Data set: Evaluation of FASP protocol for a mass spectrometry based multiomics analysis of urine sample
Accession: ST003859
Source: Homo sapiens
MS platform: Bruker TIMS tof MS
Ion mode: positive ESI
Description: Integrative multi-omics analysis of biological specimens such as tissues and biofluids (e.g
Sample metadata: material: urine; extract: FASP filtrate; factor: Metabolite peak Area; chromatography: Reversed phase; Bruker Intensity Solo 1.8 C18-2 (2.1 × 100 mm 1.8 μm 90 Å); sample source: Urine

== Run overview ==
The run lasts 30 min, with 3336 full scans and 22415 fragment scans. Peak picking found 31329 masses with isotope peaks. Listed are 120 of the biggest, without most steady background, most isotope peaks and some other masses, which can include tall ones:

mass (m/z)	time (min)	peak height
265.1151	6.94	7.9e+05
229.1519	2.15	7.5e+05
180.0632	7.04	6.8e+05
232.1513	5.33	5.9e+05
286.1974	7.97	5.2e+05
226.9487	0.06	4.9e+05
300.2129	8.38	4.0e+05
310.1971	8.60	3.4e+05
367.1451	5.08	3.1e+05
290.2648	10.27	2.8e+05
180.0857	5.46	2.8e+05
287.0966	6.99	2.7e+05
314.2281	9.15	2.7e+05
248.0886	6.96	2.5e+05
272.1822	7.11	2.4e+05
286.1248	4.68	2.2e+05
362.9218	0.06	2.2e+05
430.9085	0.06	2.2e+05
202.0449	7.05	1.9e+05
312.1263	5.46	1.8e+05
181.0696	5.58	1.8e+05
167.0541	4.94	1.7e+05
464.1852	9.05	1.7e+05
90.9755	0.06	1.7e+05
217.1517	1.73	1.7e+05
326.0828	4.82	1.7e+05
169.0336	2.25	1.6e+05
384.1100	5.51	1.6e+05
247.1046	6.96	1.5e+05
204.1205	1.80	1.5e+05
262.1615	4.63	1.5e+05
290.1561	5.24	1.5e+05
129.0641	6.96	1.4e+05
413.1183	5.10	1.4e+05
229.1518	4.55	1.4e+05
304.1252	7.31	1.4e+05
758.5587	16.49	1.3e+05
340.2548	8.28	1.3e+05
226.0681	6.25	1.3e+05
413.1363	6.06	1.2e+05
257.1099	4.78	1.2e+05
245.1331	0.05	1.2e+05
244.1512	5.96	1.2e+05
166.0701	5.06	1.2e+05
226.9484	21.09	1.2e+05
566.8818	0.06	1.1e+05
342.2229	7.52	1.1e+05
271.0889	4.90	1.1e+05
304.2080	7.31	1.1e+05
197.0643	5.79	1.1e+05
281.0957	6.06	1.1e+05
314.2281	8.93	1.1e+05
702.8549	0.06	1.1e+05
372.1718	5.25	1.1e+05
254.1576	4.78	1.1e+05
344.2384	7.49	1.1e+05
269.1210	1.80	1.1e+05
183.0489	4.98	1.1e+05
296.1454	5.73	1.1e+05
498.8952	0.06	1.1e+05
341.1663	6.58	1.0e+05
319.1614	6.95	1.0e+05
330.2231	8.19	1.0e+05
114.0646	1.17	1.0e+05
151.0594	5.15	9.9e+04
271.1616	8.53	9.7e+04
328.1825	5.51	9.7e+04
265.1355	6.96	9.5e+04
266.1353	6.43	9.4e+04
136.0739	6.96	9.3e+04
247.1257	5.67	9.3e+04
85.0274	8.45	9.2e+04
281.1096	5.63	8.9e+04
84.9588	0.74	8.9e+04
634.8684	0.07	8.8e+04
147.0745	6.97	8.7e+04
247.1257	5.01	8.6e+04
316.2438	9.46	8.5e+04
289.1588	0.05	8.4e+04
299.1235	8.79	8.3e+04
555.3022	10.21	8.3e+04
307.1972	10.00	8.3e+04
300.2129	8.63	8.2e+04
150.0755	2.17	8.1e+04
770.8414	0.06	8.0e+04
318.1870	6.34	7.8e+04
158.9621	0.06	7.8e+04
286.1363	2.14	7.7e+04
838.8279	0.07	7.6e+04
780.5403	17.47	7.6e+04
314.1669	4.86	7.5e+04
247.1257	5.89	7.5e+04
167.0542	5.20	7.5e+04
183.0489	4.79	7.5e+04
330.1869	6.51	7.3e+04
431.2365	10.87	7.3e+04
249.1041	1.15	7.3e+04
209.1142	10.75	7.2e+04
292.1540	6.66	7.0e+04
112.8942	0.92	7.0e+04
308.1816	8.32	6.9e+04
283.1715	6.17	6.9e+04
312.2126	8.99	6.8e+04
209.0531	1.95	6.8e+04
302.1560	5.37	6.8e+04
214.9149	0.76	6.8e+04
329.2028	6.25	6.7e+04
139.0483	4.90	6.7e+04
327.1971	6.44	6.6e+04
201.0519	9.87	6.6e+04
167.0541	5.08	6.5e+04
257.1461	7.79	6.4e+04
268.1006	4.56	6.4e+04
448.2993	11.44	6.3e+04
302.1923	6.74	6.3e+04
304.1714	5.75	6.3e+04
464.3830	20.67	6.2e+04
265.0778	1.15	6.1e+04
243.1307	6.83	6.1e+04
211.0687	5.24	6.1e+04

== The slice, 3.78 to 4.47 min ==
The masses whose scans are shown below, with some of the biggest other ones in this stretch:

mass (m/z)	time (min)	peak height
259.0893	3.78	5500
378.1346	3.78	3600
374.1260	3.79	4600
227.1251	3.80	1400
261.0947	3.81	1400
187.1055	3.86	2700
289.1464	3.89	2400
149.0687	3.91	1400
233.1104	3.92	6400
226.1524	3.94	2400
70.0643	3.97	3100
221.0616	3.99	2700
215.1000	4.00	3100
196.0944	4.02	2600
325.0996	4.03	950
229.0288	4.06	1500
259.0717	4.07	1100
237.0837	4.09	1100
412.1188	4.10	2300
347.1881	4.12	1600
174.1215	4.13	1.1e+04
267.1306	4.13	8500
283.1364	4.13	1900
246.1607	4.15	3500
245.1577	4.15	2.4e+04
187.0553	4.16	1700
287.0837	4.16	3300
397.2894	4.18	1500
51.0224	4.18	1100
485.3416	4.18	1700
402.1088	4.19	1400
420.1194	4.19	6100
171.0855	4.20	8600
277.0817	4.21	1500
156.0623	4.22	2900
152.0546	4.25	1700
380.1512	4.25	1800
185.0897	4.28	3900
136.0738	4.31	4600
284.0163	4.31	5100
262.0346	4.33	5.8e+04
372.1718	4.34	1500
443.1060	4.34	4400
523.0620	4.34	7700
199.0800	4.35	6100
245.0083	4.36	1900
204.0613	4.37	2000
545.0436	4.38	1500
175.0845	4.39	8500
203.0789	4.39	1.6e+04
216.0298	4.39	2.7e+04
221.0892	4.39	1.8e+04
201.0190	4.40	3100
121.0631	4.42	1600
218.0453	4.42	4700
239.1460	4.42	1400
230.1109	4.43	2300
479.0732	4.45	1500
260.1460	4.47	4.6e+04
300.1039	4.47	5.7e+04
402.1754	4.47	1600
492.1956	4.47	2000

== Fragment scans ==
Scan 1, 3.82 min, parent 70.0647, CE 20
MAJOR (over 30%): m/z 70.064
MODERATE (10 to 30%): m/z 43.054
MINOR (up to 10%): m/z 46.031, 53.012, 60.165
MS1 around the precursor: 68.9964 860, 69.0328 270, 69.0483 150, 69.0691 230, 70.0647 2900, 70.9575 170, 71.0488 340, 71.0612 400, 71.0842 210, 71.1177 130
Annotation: Best ion formula, uncertain: C4H8N+. Possibly formed in the source. Confidence 0.61.
Fragment ions: 70.064 = precursor; 43.054 = C3H7+ (HCN lost)

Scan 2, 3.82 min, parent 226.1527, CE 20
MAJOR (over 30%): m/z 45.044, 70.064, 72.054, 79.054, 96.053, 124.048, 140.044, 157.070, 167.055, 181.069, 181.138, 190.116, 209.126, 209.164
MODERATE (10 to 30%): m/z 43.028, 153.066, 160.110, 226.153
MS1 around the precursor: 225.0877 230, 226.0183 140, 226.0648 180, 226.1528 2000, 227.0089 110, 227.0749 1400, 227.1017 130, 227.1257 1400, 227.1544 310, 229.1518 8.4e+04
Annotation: Best ion formula, uncertain: C11H20N3O2+. A better scan would help confirm this.

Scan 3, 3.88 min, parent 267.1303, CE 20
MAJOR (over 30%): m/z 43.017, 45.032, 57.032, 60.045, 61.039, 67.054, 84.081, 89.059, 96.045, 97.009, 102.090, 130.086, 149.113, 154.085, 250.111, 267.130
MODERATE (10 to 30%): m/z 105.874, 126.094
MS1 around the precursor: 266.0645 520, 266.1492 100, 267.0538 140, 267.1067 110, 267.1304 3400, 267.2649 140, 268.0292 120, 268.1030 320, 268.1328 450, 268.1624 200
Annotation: Best ion formula, uncertain: C13H19N2O4+. The call may need more than this one scan. Confidence 0.57.
Fragment ions: 267.130 = precursor; 154.085 = C8H12NO2+ (C5H7NO2 lost); 130.086 = C6H12NO2+ (C7H7NO2 lost); 102.090 = C5H12NO+ (C8H7NO3 lost); 96.045 = C5H6NO+ (C8H13NO3 lost); 89.059 = C4H9O2+ (C9H10N2O2 lost); 84.081 = C5H10N+ (C8H9NO4 lost); 67.054 = C5H7+; 60.045 = C2H6NO+; 57.032 = C3H5O+; 45.032 = C2H5O+; 43.017 = C2H3O+

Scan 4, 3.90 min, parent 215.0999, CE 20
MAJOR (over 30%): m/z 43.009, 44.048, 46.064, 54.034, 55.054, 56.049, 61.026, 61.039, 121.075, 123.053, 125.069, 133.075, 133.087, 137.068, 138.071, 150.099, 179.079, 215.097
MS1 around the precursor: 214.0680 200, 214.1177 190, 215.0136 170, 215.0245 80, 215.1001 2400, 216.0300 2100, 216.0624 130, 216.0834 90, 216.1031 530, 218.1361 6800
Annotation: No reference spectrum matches. Candidate ion formulas, none certain: C9H15N2O4+ 0.77. The first would be C9H14N2O4 as [M+H]+. Under C9H15N2O4+: peaks explained: 179.079 C9H11N2O2+, 137.068 C7H9N2O+, 133.087 C6H13O3+, 133.075 C8H9N2+, 125.069 C6H9N2O+, 123.053 C6H7N2O+, 121.075 C7H9N2+, 61.026 C2H5O2+, 56.049 C3H6N+, 55.054 C4H7+, 54.034 C3H4N+, 46.064 C2H8N+, 44.048 C2H6N+. Precursor loses 2 H2O to 179.079.

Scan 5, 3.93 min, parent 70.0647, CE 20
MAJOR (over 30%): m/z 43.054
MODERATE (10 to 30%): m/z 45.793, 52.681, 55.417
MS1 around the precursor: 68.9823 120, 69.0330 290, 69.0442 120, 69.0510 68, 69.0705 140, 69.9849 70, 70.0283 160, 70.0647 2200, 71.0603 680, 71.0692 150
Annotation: Best ion formula, uncertain: C4H8N+. A better scan would help confirm this. Confidence 0.87.
Fragment ions: 43.054 = C3H7+ (HCN lost)

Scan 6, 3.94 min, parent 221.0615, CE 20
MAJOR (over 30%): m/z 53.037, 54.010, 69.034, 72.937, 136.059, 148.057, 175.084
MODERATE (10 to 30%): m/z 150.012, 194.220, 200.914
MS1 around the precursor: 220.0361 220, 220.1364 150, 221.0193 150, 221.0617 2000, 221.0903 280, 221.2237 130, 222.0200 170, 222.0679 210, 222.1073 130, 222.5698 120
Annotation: C7H10N4NaO3+; most likely C7H10N4O3 as [M+Na]+. No structure assigned. Another ion of the same compound would help confirm this. Confidence 0.89.
Fragment ions: 69.034 = C4H5O+ (C3H5N4NaO2 lost)

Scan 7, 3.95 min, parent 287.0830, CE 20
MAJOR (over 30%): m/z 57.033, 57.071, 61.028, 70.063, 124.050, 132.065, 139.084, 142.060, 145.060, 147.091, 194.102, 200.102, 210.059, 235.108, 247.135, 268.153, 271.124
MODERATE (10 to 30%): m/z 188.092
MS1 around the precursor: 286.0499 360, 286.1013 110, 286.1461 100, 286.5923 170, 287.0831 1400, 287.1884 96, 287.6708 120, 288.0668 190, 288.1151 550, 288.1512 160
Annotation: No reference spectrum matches. No confident formula. By mass alone: 61.028 C2H5O2+, 57.071 C4H9+, 57.033 C3H5O+.

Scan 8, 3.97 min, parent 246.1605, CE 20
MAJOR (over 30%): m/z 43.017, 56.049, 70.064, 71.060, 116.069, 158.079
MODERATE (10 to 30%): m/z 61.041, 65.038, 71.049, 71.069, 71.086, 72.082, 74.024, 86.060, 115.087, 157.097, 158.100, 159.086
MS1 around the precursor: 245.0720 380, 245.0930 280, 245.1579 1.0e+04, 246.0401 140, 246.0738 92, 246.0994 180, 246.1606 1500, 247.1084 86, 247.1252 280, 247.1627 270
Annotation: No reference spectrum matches. No confident formula. By mass alone: 115.087 C5H11N2O+, 86.060 C4H8NO+, 72.082 C4H10N+, 71.086 C5H11+, 71.060 C3H7N2+, 70.064 C4H8N+, 56.049 C3H6N+, 43.017 C2H3O+. Commonly read as 70.064 (proline immonium), though other structures fit.

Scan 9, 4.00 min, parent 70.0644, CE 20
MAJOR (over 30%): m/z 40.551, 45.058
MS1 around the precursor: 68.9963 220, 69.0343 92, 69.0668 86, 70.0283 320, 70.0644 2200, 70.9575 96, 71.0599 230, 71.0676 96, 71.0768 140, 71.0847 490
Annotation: Best ion formula, uncertain: C4H8N+. A better scan would help confirm this. Confidence 0.77.

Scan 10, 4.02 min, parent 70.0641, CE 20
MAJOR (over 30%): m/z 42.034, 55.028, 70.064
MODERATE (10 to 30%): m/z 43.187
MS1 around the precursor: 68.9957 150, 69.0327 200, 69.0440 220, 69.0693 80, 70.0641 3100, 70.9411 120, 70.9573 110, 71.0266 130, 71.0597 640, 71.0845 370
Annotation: Best ion formula, uncertain: C4H8N+. A better scan would help confirm this.

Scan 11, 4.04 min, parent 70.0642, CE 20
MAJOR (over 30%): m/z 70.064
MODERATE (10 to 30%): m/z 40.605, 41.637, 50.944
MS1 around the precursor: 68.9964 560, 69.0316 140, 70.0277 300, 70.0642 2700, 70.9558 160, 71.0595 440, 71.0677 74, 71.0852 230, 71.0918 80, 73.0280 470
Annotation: Best ion formula, uncertain: C4H8N+. A better scan would help confirm this.

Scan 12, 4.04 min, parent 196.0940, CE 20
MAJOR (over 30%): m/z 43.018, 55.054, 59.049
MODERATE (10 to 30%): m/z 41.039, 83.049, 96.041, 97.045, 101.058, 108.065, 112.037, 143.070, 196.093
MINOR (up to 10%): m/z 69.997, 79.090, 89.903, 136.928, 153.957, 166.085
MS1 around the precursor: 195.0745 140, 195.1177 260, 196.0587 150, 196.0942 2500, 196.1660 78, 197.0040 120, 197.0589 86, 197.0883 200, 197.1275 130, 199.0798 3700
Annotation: Ion formula C10H14NO3+; adduct and structure open. A better scan would help confirm this. Confidence 0.91.
Fragment ions: 143.070 = C7H11O3+ (C3H3N lost); 112.037 = C5H6NO2+ (C5H8O lost); 108.065 = C3H10NO3+ (C7H4 lost); 101.058 = C5H9O2+ (C5H5NO lost); 83.049 = C5H7O+ (C5H7NO2 lost); 59.049 = C3H7O+ (C7H7NO2 lost); 55.054 = C4H7+ (C6H7NO3 lost); 43.018 = C2H3O+ (C8H11NO2 lost); 41.039 = C3H5+ (C7H9NO3 lost)

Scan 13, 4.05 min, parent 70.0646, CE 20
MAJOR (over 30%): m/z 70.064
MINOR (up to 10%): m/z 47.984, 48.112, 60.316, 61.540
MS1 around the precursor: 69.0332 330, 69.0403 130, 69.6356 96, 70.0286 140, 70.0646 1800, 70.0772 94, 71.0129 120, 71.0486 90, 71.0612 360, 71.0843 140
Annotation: Best ion formula, uncertain: C4H8N+. A better scan would help confirm this.

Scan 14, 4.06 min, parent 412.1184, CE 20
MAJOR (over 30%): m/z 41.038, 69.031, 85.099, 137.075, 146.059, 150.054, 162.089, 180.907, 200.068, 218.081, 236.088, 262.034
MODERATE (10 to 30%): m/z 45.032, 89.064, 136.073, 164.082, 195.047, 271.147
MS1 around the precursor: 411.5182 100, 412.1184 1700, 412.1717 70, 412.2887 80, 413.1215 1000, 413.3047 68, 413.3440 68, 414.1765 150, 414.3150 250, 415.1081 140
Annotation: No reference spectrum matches. No confident formula. Precursor loses C6H8O6 to 236.088. By mass alone: 45.032 C2H5O+, 41.038 C3H5+.

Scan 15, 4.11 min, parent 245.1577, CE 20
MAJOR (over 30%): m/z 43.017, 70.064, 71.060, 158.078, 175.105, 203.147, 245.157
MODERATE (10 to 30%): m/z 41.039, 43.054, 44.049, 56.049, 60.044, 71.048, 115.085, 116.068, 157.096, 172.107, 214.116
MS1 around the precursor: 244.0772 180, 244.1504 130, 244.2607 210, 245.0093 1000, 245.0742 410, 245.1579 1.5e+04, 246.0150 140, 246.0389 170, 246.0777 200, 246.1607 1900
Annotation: C10H21N4O3+; most likely C10H20N4O3 as [M+H]+. No structure assigned. Confidence 0.92.
Possible structures for C10H20N4O3 [M+H]+ (probability): CN=C(NC)NCCCC(NC(C)=O)C(=O)O (in silico): 21%; other: 79%
Fragment ions: 245.157 = precursor; 214.116 = C9H16N3O3+ (CH5N lost); 203.147 = C8H19N4O2+ (C2H2O lost); 175.105 = C7H15N2O3+ (C3H6N2 lost); 172.107 = C7H14N3O2+ (C3H7NO lost); 157.096 = C7H13N2O2+ (C3H8N2O lost); 115.085 = C5H11N2O+ (C5H10N2O2 lost); 71.060 = C3H7N2+ (C7H14N2O3 lost); 71.048 = C4H7O+ (C6H14N4O2 lost); 70.064 = C4H8N+ (C6H13N3O3 lost); 60.044 = C2H6NO+ (C8H15N3O2 lost); 56.049 = C3H6N+ (C7H15N3O3 lost); 44.049 = C2H6N+; 43.054 = C3H7+; 43.017 = C2H3O+; 41.039 = C3H5+

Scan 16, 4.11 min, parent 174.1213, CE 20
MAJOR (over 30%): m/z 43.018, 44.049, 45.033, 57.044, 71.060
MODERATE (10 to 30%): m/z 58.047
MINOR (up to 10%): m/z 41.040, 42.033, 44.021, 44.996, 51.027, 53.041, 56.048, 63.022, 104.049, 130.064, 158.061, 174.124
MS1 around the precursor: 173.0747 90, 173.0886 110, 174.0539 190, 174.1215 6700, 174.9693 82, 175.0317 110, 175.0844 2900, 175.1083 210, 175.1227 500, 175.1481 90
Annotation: Ion formula C7H16N3O2+; adduct and structure open. Confidence 0.97.
Fragment ions: 174.124 = precursor; 71.060 = C3H7N2+ (C4H9NO2 lost); 63.022 = C5H3+; 57.044 = C2H5N2+ (C5H11NO2 lost); 56.048 = C3H6N+ (C4H10N2O2 lost); 45.033 = C2H5O+ (C5H11N3O lost); 44.996 = CHO2+ (C6H15N3 lost); 44.049 = C2H6N+ (C5H10N2O2 lost); 43.018 = C2H3O+ (C5H13N3O lost); 42.033 = C2H4N+ (C5H12N2O2 lost); 41.040 = C3H5+ (C4H11N3O2 lost)

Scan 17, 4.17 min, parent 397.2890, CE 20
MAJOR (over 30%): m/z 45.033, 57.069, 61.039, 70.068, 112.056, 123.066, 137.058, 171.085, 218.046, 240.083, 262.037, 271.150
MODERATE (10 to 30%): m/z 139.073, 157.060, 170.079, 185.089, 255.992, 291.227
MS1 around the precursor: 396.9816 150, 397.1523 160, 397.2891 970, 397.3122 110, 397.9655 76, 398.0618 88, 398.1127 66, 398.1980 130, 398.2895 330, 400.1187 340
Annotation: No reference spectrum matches. No confident formula. By mass alone: 57.069 C4H9+, 45.033 C2H5O+.

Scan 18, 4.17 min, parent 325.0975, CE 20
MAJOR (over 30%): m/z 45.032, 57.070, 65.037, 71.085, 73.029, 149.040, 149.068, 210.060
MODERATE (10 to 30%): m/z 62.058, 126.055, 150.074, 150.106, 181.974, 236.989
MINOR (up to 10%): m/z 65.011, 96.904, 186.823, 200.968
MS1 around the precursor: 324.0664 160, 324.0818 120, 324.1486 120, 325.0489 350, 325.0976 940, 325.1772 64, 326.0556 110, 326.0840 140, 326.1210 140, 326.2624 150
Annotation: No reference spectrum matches. No confident formula. Precursor loses C6H8O6 to 149.068. By mass alone: 73.029 C3H5O2+, 71.085 C5H11+, 62.058 C2H8NO+, 57.070 C4H9+, 45.032 C2H5O+.

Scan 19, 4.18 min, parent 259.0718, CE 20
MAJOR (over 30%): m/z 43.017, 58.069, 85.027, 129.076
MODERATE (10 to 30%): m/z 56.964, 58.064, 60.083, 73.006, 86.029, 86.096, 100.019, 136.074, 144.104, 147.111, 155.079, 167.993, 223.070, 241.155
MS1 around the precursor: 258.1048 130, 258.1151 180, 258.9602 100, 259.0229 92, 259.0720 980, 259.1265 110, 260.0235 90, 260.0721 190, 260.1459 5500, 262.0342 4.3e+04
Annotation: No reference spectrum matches. Candidate ion formulas, none certain: C10H15N2O4S+ 0.08. By mass alone: 86.096 C5H12N+, 58.064 C3H8N+, 43.017 C2H3O+. Commonly read as 86.096 (leucine or isoleucine immonium), though other structures fit.

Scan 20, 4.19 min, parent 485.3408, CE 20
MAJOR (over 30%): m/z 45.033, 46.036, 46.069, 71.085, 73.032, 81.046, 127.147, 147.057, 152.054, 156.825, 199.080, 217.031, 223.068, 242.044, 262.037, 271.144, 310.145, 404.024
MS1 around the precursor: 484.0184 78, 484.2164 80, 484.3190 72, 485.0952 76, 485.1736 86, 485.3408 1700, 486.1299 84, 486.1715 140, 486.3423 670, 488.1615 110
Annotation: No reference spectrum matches. No confident formula. By mass alone: 127.147 C9H19+, 81.046 C4H5N2+, 71.085 C5H11+, 45.033 C2H5O+.

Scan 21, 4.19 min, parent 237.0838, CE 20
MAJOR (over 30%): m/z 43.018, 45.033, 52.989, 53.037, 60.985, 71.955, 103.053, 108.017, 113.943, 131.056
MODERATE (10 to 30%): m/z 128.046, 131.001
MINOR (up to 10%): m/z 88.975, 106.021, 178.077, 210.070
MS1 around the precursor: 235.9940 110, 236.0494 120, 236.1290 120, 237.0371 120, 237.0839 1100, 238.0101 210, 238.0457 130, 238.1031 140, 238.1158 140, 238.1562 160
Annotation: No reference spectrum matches. No confident formula. By mass alone: 45.033 C2H5O+, 43.018 C2H3O+.

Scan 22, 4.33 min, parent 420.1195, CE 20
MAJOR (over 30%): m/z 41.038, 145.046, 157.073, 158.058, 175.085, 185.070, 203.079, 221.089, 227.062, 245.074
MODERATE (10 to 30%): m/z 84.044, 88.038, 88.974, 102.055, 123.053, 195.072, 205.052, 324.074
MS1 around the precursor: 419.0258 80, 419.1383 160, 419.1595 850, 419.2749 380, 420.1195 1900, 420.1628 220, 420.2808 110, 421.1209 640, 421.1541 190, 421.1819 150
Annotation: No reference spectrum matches. Candidate ion formulas, none certain: C19H22N3O6S+ 0.23. By mass alone: 102.055 C4H8NO2+, 88.038 C3H6NO2+, 41.038 C3H5+.

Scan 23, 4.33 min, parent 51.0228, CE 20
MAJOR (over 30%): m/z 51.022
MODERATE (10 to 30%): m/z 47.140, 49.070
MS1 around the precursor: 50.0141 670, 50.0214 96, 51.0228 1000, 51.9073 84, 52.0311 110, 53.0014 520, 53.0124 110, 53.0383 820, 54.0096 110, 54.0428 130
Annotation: Best ion formula, uncertain: C4H3+. Possibly formed in the source.

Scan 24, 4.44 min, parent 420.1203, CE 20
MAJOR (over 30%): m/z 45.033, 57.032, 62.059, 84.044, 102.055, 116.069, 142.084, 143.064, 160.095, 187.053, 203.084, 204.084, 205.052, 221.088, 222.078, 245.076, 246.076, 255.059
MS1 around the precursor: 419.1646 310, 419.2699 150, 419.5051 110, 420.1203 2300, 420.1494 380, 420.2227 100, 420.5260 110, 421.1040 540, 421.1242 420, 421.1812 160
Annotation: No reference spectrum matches. Candidate ion formulas, none certain: C19H22N3O6S+ 0.31. By mass alone: 116.069 C5H10NO2+, 102.055 C4H8NO2+, 62.059 C2H8NO+, 57.032 C3H5O+, 45.033 C2H5O+.

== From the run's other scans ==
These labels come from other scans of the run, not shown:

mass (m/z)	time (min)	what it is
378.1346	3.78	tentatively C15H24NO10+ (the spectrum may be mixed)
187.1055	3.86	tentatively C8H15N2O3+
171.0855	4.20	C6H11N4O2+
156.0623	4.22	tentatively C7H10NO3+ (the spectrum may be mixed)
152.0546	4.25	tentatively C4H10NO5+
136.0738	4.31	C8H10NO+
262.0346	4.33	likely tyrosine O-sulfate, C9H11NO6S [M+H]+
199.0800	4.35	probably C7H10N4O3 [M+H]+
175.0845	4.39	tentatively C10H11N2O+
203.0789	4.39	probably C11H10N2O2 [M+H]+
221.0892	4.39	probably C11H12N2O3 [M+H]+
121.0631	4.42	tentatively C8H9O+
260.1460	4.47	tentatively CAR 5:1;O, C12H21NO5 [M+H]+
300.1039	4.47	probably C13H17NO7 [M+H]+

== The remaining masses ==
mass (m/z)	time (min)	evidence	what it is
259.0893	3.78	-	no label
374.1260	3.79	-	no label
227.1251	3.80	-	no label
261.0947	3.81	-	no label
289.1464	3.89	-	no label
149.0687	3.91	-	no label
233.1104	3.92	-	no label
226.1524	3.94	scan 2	tentatively C11H20N3O2+
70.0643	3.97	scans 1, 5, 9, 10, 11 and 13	tentatively C4H8N+
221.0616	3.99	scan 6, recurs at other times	probably C7H10N4O3 [M+Na]+ (perhaps background, or a peak's tail)
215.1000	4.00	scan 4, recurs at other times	no label (perhaps background, or a peak's tail)
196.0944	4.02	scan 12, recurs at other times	probably C10H14NO3+ (perhaps background, or a peak's tail)
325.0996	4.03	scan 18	no label
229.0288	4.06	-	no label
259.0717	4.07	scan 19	no label
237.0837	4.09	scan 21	no label
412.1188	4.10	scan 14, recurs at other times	no label (perhaps background, or a peak's tail)
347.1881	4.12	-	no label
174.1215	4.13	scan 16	C7H16N3O2+
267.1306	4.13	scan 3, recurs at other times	tentatively C13H19N2O4+ (perhaps background, or a peak's tail)
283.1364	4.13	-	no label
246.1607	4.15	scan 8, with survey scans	probably an isotope peak of 245.1577
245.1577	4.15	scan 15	probably C10H20N4O3 [M+H]+
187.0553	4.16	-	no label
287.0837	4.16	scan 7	no label
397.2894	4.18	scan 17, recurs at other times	no label (perhaps background, or a peak's tail)
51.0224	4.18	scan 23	tentatively C4H3+
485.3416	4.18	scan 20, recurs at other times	no label (perhaps background, or a peak's tail)
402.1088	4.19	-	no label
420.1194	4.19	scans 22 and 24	no label
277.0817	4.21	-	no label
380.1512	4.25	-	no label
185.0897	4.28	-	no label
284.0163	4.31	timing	probably [M+Na]+ of the molecule that gives 262.0346 (likely tyrosine O-sulfate)
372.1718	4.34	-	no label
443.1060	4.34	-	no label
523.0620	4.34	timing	probably [2M+H]+ of the molecule that gives 262.0346 (likely tyrosine O-sulfate)
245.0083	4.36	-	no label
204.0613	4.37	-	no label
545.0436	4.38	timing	probably [2M+Na]+ of the molecule that gives 262.0346 (likely tyrosine O-sulfate)
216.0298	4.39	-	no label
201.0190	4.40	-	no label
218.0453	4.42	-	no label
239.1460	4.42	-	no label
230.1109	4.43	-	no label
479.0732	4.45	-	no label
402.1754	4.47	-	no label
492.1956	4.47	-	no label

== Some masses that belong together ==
- At 4.33 min, 4 masses probably come from one molecule, likely tyrosine O-sulfate (C9H11NO6S): 262.0346 [M+H]+, 284.0163 [M+Na]+, 523.0620 [2M+H]+ and 545.0436 [2M+Na]+.